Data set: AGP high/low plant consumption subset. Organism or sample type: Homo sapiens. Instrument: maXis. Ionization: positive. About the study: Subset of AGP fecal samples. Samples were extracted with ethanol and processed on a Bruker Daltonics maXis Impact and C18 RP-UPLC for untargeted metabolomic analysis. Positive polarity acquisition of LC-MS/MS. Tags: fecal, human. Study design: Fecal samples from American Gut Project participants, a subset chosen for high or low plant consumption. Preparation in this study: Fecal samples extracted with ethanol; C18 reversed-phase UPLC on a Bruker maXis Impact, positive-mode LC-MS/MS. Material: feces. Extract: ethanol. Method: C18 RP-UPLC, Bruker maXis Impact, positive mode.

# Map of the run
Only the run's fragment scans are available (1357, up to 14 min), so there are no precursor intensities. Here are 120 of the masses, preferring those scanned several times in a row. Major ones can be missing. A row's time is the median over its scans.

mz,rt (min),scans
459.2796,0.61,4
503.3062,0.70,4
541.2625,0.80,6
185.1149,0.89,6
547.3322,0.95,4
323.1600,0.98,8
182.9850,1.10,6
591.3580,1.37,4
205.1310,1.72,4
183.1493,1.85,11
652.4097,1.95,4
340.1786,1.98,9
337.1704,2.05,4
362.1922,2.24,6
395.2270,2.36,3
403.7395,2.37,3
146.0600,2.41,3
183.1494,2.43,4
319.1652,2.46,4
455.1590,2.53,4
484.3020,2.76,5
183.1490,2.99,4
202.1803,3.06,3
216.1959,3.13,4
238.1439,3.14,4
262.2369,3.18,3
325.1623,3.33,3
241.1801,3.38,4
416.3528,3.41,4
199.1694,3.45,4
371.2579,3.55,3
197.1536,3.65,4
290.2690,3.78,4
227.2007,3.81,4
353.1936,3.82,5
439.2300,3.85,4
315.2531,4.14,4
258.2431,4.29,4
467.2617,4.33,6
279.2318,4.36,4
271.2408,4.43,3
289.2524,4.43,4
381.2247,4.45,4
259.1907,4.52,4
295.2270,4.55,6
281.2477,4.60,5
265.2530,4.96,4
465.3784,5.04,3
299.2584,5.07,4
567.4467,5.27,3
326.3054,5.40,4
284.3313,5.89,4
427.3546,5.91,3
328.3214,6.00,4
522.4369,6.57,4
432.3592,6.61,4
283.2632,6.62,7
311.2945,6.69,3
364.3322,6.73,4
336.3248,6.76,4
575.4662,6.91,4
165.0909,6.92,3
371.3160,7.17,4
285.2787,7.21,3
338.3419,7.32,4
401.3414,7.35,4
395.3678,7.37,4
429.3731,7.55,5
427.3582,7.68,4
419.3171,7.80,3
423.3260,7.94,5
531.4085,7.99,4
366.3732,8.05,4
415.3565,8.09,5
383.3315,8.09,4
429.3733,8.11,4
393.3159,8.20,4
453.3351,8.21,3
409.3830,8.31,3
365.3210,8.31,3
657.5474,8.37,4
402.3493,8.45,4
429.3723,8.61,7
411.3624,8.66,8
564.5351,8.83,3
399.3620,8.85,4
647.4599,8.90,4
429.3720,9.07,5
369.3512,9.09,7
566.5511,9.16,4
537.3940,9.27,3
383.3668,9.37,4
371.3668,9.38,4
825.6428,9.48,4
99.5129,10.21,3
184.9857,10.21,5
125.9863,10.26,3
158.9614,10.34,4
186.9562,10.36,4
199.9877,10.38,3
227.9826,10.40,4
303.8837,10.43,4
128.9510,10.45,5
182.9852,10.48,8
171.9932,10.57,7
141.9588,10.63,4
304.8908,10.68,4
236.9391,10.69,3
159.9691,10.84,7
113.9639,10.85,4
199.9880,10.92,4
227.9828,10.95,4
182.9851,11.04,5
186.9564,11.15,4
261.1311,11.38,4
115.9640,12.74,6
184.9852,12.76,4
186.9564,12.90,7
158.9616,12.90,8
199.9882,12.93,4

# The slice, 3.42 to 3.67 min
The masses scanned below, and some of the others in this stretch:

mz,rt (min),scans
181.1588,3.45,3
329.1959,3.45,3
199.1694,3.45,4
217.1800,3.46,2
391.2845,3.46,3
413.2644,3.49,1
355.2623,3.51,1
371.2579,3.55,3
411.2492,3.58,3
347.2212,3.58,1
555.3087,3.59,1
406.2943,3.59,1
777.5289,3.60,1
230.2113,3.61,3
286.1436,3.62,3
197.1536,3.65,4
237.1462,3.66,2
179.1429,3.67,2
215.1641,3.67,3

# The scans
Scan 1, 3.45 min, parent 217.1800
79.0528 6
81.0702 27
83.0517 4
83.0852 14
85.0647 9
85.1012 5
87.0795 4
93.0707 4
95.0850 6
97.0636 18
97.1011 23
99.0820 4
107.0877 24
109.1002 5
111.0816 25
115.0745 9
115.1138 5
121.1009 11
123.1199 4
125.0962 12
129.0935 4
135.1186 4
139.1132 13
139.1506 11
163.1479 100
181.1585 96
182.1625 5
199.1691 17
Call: Likely formula C12H24O3 ([M+H]+, ion C12H25O3+).
Peak assignments: 81.0702 C6H9+; 83.0852 C6H11+; 85.0647 C5H9O+; 85.1012 C6H13+; 93.0707 C7H9+; 95.0850 C7H11+; 97.1011 C7H13+; 115.0745 C6H11O2+; 121.1009 C9H13+; 163.1479 C12H19+ (3 H2O lost); 181.1585 C12H21O+ (2 H2O lost); 199.1691 C12H23O2+ (H2O lost)

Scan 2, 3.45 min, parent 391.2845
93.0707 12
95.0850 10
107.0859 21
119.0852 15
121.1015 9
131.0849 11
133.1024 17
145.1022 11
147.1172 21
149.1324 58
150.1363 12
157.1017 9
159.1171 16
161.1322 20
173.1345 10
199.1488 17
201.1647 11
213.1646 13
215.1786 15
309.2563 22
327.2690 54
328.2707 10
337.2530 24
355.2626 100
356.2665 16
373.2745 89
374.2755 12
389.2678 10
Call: Likely formula C24H38O4 ([M+H]+, ion C24H39O4+).
Structure candidates for C24H38O4 [M+H]+, most likely first: 12-Ketolithocholic acid, CC(CCC(=O)O)C1CCC2C3CCC4CC(O)CCC4(C)C3CC(=O)C12C, p=0.21; 3beta-Hydroxy-11-oxo-5beta-cholan-24-oic Acid, CC(CCC(=O)O)C1CCC2C3CCC4CC(O)CCC4(C)C3C(=O)CC12C, p=0.06; 3a,7k-chenodeoxy-cholic-acid, CC(CCC(=O)O)C1CCC2C3C(=O)CC4CC(O)CCC4(C)C3CCC12C, p=0.06; 7beta-Hydroxy-12-oxo-5beta-cholan-24-oic Acid, CC(CCC(=O)O)C1CCC2C3C(O)CC4CCCCC4(C)C3CC(=O)C12C, p=0.03; not listed, p=0.64
Peak assignments: 93.0707 C7H9+; 95.0850 C7H11+; 107.0859 C8H11+; 119.0852 C9H11+; 121.1015 C9H13+; 131.0849 C10H11+; 145.1022 C11H13+; 147.1172 C11H15+; 149.1324 C11H17+; 157.1017 C12H13+; 159.1171 C12H15+; 161.1322 C12H17+; 199.1488 C15H19+; 201.1647 C15H21+; 213.1646 C16H21+; 215.1786 C16H23+; 327.2690 C23H35O+ (CH2O2 + H2O lost); 337.2530 C24H33O+ (3 H2O lost); 355.2626 C24H35O2+ (2 H2O lost); 373.2745 C24H37O3+ (H2O lost)

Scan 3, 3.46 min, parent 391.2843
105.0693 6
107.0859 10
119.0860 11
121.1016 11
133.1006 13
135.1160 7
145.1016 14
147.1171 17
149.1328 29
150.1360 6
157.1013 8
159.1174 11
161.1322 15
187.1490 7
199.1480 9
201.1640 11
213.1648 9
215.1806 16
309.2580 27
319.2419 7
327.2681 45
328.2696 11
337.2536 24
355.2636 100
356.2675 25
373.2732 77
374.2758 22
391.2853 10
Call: Likely formula C24H38O4 ([M+H]+, ion C24H39O4+).
Structure candidates for C24H38O4 [M+H]+, most likely first: 12-Ketolithocholic acid, CC(CCC(=O)O)C1CCC2C3CCC4CC(O)CCC4(C)C3CC(=O)C12C, p=0.21; 3beta-Hydroxy-11-oxo-5beta-cholan-24-oic Acid, CC(CCC(=O)O)C1CCC2C3CCC4CC(O)CCC4(C)C3C(=O)CC12C, p=0.06; 3a,7k-chenodeoxy-cholic-acid, CC(CCC(=O)O)C1CCC2C3C(=O)CC4CC(O)CCC4(C)C3CCC12C, p=0.06; 7beta-Hydroxy-12-oxo-5beta-cholan-24-oic Acid, CC(CCC(=O)O)C1CCC2C3C(O)CC4CCCCC4(C)C3CC(=O)C12C, p=0.03; not listed, p=0.64
Peak assignments: 105.0693 C8H9+; 107.0859 C8H11+; 119.0860 C9H11+; 121.1016 C9H13+; 133.1006 C10H13+; 135.1160 C10H15+; 145.1016 C11H13+; 147.1171 C11H15+; 149.1328 C11H17+; 157.1013 C12H13+; 159.1174 C12H15+; 161.1322 C12H17+; 187.1490 C14H19+; 199.1480 C15H19+; 201.1640 C15H21+; 213.1648 C16H21+; 215.1806 C16H23+; 309.2580 C23H33+; 319.2419 C24H31+; 327.2681 C23H35O+ (CH2O2 + H2O lost); 337.2536 C24H33O+ (3 H2O lost); 355.2636 C24H35O2+ (2 H2O lost); 373.2732 C24H37O3+ (H2O lost); 391.2853 C24H39O4+ (precursor)

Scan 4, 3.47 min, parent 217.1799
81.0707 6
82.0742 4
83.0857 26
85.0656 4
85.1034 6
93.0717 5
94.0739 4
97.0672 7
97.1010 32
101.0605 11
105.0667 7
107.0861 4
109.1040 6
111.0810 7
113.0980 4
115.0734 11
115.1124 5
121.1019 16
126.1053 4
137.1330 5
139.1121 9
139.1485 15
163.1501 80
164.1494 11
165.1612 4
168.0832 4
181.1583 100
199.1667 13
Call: Likely formula C12H24O3 ([M+H]+, ion C12H25O3+).
Peak assignments: 81.0707 C6H9+; 83.0857 C6H11+; 97.1010 C7H13+; 101.0605 C5H9O2+; 111.0810 C7H11O+; 115.1124 C7H15O+; 121.1019 C9H13+; 137.1330 C10H17+; 139.1121 C9H15O+; 139.1485 C10H19+ (C2H6O3 lost); 181.1583 C12H21O+ (2 H2O lost)

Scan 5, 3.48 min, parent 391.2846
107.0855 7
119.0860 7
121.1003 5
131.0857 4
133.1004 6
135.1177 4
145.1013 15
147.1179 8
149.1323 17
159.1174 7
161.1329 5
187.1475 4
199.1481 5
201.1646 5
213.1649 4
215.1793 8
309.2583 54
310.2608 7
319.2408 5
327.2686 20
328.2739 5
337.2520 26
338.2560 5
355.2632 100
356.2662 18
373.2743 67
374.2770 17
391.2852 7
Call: Neutral formula C24H38O4 ([M+H]+); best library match 12-Ketolithocholic acid, SMILES O=C1CC2C(CCC3CC(O)CCC32C)C2CCC(C(C)CCC(=O)O)C12C.
Peak assignments: 107.0855 C8H11+; 119.0860 C9H11+; 131.0857 C10H11+; 133.1004 C10H13+; 135.1177 C10H15+; 145.1013 C11H13+; 147.1179 C11H15+; 149.1323 C11H17+; 159.1174 C12H15+; 161.1329 C12H17+; 187.1475 C14H19+; 199.1481 C15H19+; 201.1646 C15H21+; 213.1649 C16H21+; 215.1793 C16H23+; 309.2583 C23H33+; 319.2408 C24H31+; 327.2686 C23H35O+ (CH2O2 + H2O lost); 337.2520 C24H33O+ (3 H2O lost); 355.2632 C24H35O2+ (2 H2O lost); 373.2743 C24H37O3+ (H2O lost); 391.2852 C24H39O4+ (precursor)

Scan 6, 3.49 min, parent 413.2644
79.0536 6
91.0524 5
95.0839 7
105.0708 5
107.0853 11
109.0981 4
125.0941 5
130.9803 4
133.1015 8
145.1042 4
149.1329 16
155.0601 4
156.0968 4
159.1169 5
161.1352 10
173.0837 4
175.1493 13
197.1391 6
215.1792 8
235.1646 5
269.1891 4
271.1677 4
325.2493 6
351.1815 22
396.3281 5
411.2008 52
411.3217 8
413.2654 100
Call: Best ion formula, uncertain: C24H38NaO4+. This ion alone may not settle the call.

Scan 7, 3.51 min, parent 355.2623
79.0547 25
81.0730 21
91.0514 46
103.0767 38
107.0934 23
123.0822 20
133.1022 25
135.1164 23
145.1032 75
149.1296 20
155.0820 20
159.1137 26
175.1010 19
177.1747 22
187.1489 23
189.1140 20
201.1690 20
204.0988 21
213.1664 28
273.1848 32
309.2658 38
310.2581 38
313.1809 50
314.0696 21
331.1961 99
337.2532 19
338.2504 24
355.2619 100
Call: Best ion formula, uncertain: C24H35O2+. Much of the strong signal is not assigned to this ion.

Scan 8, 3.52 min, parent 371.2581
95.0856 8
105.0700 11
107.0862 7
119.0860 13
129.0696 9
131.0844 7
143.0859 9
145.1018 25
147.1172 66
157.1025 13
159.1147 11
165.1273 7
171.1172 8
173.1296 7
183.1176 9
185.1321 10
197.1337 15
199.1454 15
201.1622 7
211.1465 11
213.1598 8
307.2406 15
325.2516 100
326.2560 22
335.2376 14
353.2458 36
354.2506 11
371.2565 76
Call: Ion formula C24H35O3+; adduct and structure open. Class: Steroids and steroid derivatives.
Structure candidates, most likely first: 3,12-Diketocholanic acid, CC(CCC(=O)O)C1CCC2C3CCC4CC(=O)CCC4(C)C3CC(=O)C12C as [M+H-H2O]+, p=0.38; 3-alpha-7-beta-12-keto, CC(CCC(=O)O)C1CCC2C3C(O)CC4CC(O)CCC4(C)C3CC(=O)C12C as [M+H-2H2O]+, p=0.03; not listed, p=0.59
Peak assignments: 95.0856 C7H11+; 105.0700 C8H9+; 107.0862 C8H11+; 119.0860 C9H11+; 129.0696 C10H9+; 143.0859 C11H11+; 145.1018 C11H13+; 147.1172 C11H15+; 165.1273 C11H17O+; 171.1172 C13H15+; 183.1176 C14H15+; 185.1321 C14H17+; 325.2516 C23H33O+ (CH2O2 lost); 335.2376 C24H31O+ (2 H2O lost); 371.2565 C24H35O3+ (precursor)

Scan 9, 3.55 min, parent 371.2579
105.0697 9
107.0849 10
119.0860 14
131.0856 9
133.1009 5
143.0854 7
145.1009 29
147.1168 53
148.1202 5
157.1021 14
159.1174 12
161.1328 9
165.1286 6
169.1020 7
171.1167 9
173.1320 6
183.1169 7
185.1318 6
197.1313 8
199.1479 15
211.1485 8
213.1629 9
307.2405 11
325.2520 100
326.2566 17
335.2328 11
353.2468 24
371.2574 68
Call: Ion formula C24H35O3+; adduct and structure open. Class: Steroids and steroid derivatives.
Peak assignments: 105.0697 C8H9+; 107.0849 C8H11+; 119.0860 C9H11+; 131.0856 C10H11+; 133.1009 C10H13+; 143.0854 C11H11+; 145.1009 C11H13+; 147.1168 C11H15+; 157.1021 C12H13+; 159.1174 C12H15+; 161.1328 C12H17+; 169.1020 C13H13+; 171.1167 C13H15+; 173.1320 C13H17+; 183.1169 C14H15+; 185.1318 C14H17+; 199.1479 C15H19+; 211.1485 C16H19+; 213.1629 C16H21+; 325.2520 C23H33O+ (CH2O2 lost); 353.2468 C24H33O2+ (H2O lost); 371.2574 C24H35O3+ (precursor)

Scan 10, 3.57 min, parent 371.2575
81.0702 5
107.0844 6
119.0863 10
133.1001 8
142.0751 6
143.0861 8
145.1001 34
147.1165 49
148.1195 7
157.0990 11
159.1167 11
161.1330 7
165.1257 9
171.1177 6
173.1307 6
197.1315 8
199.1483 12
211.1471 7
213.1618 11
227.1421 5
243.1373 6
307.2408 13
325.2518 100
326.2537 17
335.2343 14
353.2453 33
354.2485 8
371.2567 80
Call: Best ion formula, uncertain: C24H35O3+. This scan alone may not settle the call.
Peak assignments: 81.0702 C6H9+; 119.0863 C9H11+; 143.0861 C11H11+; 147.1165 C11H15+; 159.1167 C12H15+; 161.1330 C12H17+; 171.1177 C13H15+; 199.1483 C15H19+; 227.1421 C16H19O+; 243.1373 C16H19O2+; 307.2408 C23H31+ (CH2O2 + H2O lost); 325.2518 C23H33O+ (CH2O2 lost); 371.2567 C24H35O3+ (precursor)

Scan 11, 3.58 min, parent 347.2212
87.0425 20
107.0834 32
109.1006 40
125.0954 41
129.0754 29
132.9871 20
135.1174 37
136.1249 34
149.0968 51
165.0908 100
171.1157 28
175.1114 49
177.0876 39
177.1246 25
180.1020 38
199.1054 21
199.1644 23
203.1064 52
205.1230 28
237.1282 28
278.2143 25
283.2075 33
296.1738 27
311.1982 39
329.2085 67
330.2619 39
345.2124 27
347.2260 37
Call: Ion formula C21H31O4+; adduct and structure open.

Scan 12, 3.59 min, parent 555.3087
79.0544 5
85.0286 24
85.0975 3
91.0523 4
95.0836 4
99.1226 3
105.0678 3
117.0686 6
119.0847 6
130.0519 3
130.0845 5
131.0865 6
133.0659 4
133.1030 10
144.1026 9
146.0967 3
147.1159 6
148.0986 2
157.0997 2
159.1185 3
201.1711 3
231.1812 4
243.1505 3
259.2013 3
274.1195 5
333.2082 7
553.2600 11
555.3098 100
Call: Fragments with one fitting formula: 146.0967 C10H12N+, 144.1026 C7H14NO2+, 85.0286 C4H5O2+, 79.0544 C6H7+. No formula scored well. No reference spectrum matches.

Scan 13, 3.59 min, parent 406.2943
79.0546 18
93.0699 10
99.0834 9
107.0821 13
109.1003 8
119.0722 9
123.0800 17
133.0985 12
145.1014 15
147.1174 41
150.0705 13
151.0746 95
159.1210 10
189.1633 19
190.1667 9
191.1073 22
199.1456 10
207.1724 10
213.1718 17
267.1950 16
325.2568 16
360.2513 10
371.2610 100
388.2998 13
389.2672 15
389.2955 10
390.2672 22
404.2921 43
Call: Best ion formula, uncertain: C24H40NO4+.
Structure candidates for C24H36O4 [M+NH4]+, most likely first: 3,12-Diketocholanic acid, CC(CCC(=O)O)C1CCC2C3CCC4CC(=O)CCC4(C)C3CC(=O)C12C, p=0.24; 3,7-Diketocholanic acid, CC(CCC(=O)O)C1CCC2C3C(=O)CC4CC(=O)CCC4(C)C3CCC12C, p=0.05; 3,6-Diketocholanic acid, CC(CCC(=O)O)C1CCC2C3CC(=O)C4CC(=O)CCC4(C)C3CCC12C, p=0.04; not listed, p=0.67
Peak assignments: 79.0546 C6H7+; 93.0699 C7H9+; 109.1003 C8H13+; 123.0800 C8H11O+; 145.1014 C11H13+; 147.1174 C11H15+; 151.0746 C9H11O2+; 189.1633 C14H21+; 191.1073 C12H15O2+; 267.1950 C16H27O3+; 389.2672 C24H37O4+ (NH3 lost)

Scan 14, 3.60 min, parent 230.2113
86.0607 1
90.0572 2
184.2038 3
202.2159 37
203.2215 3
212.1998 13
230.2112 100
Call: Best ion formula, uncertain: C13H28NO2+. This scan alone may not settle the call.
Peak assignments: 202.2159 C12H28NO+ (CO lost); 230.2112 C13H28NO2+ (precursor)

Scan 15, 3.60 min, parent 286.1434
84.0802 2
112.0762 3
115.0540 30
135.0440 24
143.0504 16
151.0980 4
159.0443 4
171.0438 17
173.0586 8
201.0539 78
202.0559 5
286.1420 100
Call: C17H19NO3, seen as [M+H]+. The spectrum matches Piperine, O1COc2ccc(C=CC=CC(=O)N3CCCCC3)cc21 (MSI level 2).
Peak assignments: 84.0802 C5H10N+ tetrahydropyridinium (piperidine type); 112.0762 C6H10NO+; 115.0540 C9H7+; 135.0440 C8H7O2+; 159.0443 C10H7O2+; 171.0438 C11H7O2+; 201.0539 C12H9O3+ (C5H11N lost); 286.1420 C17H20NO3+ (precursor)

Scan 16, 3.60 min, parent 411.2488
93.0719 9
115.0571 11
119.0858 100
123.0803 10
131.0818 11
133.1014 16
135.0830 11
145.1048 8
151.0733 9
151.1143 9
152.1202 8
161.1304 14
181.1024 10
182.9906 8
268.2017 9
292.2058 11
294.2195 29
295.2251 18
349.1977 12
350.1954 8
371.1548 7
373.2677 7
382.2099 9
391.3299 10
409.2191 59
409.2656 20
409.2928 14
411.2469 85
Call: Best ion formula, uncertain: C24H36NaO4+. This scan alone may not settle the call.
Peak assignments: 119.0858 C9H11+; 123.0803 C8H11O+; 133.1014 C10H13+; 151.0733 C7H12NaO2+; 294.2195 C18H30O3+•; 295.2251 C16H32NaO3+; 411.2469 C24H36NaO4+ (precursor)

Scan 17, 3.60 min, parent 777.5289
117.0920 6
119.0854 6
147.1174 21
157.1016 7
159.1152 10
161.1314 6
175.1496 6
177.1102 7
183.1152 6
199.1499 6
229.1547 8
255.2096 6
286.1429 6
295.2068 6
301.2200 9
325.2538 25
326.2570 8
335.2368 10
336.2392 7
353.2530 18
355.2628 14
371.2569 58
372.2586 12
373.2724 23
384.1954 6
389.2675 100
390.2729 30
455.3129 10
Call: Ion formula C48H73O8+; adduct and structure open.
Peak assignments: 117.0920 C6H13O2+; 119.0854 C9H11+; 147.1174 C11H15+; 157.1016 C12H13+; 295.2068 C21H27O+; 325.2538 C23H33O+; 335.2368 C24H31O+; 353.2530 C17H37O7+; 355.2628 C24H35O2+; 371.2569 C24H35O3+; 373.2724 C24H37O3+; 389.2675 C24H37O4+

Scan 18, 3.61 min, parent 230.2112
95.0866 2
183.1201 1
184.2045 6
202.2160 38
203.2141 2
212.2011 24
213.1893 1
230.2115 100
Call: Likely formula C13H27NO2 ([M+H]+, ion C13H28NO2+).
Peak assignments: 95.0866 C7H11+; 202.2160 C12H28NO+ (CO lost); 212.2011 C13H26NO+ (H2O lost); 230.2115 C13H28NO2+ (precursor)

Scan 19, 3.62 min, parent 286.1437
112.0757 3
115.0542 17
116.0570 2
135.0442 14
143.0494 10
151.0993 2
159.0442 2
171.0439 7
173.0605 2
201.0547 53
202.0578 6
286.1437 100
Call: Neutral formula C17H19NO3 ([M+H]+); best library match Piperine, SMILES O=C(C=CC=Cc1ccc2c(c1)OCO2)N1CCCCC1.
Peak assignments: 112.0757 C6H10NO+; 115.0542 C9H7+; 135.0442 C8H7O2+; 143.0494 C10H7O+; 159.0442 C10H7O2+; 171.0439 C11H7O2+; 173.0605 C11H9O2+; 201.0547 C12H9O3+ (C5H11N lost); 286.1437 C17H20NO3+ (precursor)

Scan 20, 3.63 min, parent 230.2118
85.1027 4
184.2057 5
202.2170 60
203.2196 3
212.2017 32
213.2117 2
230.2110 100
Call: Likely formula C13H27NO2 ([M+H]+, ion C13H28NO2+).
Peak assignments: 184.2057 C12H26N+ (CH2O2 lost); 202.2170 C12H28NO+ (CO lost); 212.2017 C13H26NO+ (H2O lost); 230.2110 C13H28NO2+ (precursor)

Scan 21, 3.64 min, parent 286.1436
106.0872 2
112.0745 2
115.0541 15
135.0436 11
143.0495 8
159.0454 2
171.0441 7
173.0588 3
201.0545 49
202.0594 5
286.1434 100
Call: [M+H]+ of Piperine (C17H19NO3); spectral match. O=C(C=CC=Cc1ccc2c(c1)OCO2)N1CCCCC1.
Peak assignments: 115.0541 C9H7+; 135.0436 C8H7O2+; 143.0495 C10H7O+; 171.0441 C11H7O2+; 201.0545 C12H9O3+ (C5H11N lost); 286.1434 C17H20NO3+ (precursor)

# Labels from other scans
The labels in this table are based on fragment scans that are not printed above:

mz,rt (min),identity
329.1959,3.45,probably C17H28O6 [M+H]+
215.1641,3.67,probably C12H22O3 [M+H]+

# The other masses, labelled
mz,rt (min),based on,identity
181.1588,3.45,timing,probably [M+H-2H2O]+ of the molecule that gives 217.1800 (C12H24O3)
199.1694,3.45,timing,probably [M+H-H2O]+ of the molecule that gives 217.1800 (C12H24O3)
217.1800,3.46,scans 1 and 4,probably C12H24O3 [M+H]+
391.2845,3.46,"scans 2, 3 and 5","putatively 12-Ketolithocholic acid, C24H38O4 [M+H]+"
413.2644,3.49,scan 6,tentatively C24H38NaO4+
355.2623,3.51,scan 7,tentatively C24H35O2+ (the spectrum may be mixed)
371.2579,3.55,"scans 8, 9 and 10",C24H35O3+
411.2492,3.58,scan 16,tentatively C24H36NaO4+
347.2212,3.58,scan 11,probably C21H31O4+
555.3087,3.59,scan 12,unassigned
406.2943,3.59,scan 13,tentatively C24H40NO4+
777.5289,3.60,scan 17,C48H73O8+
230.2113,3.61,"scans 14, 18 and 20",probably C13H27NO2 [M+H]+
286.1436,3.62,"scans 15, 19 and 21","putatively Piperine, C17H19NO3 [M+H]+"
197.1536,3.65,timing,probably [M+H-H2O]+ of the molecule that gives 215.1641 (C12H22O3)
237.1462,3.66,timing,probably [M+Na]+ of the molecule that gives 215.1641 (C12H22O3)
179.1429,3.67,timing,probably [M+H-2H2O]+ of the molecule that gives 215.1641 (C12H22O3)

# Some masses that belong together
- At 3.46 min, 3 masses probably come from one molecule, C12H24O3: 217.1800 [M+H]+, 199.1694 [M+H-H2O]+ and 181.1588 [M+H-2H2O]+.
- At 3.67 min, 4 masses probably come from one molecule, C12H22O3: 215.1641 [M+H]+, 237.1462 [M+Na]+, 197.1536 [M+H-H2O]+ and 179.1429 [M+H-2H2O]+.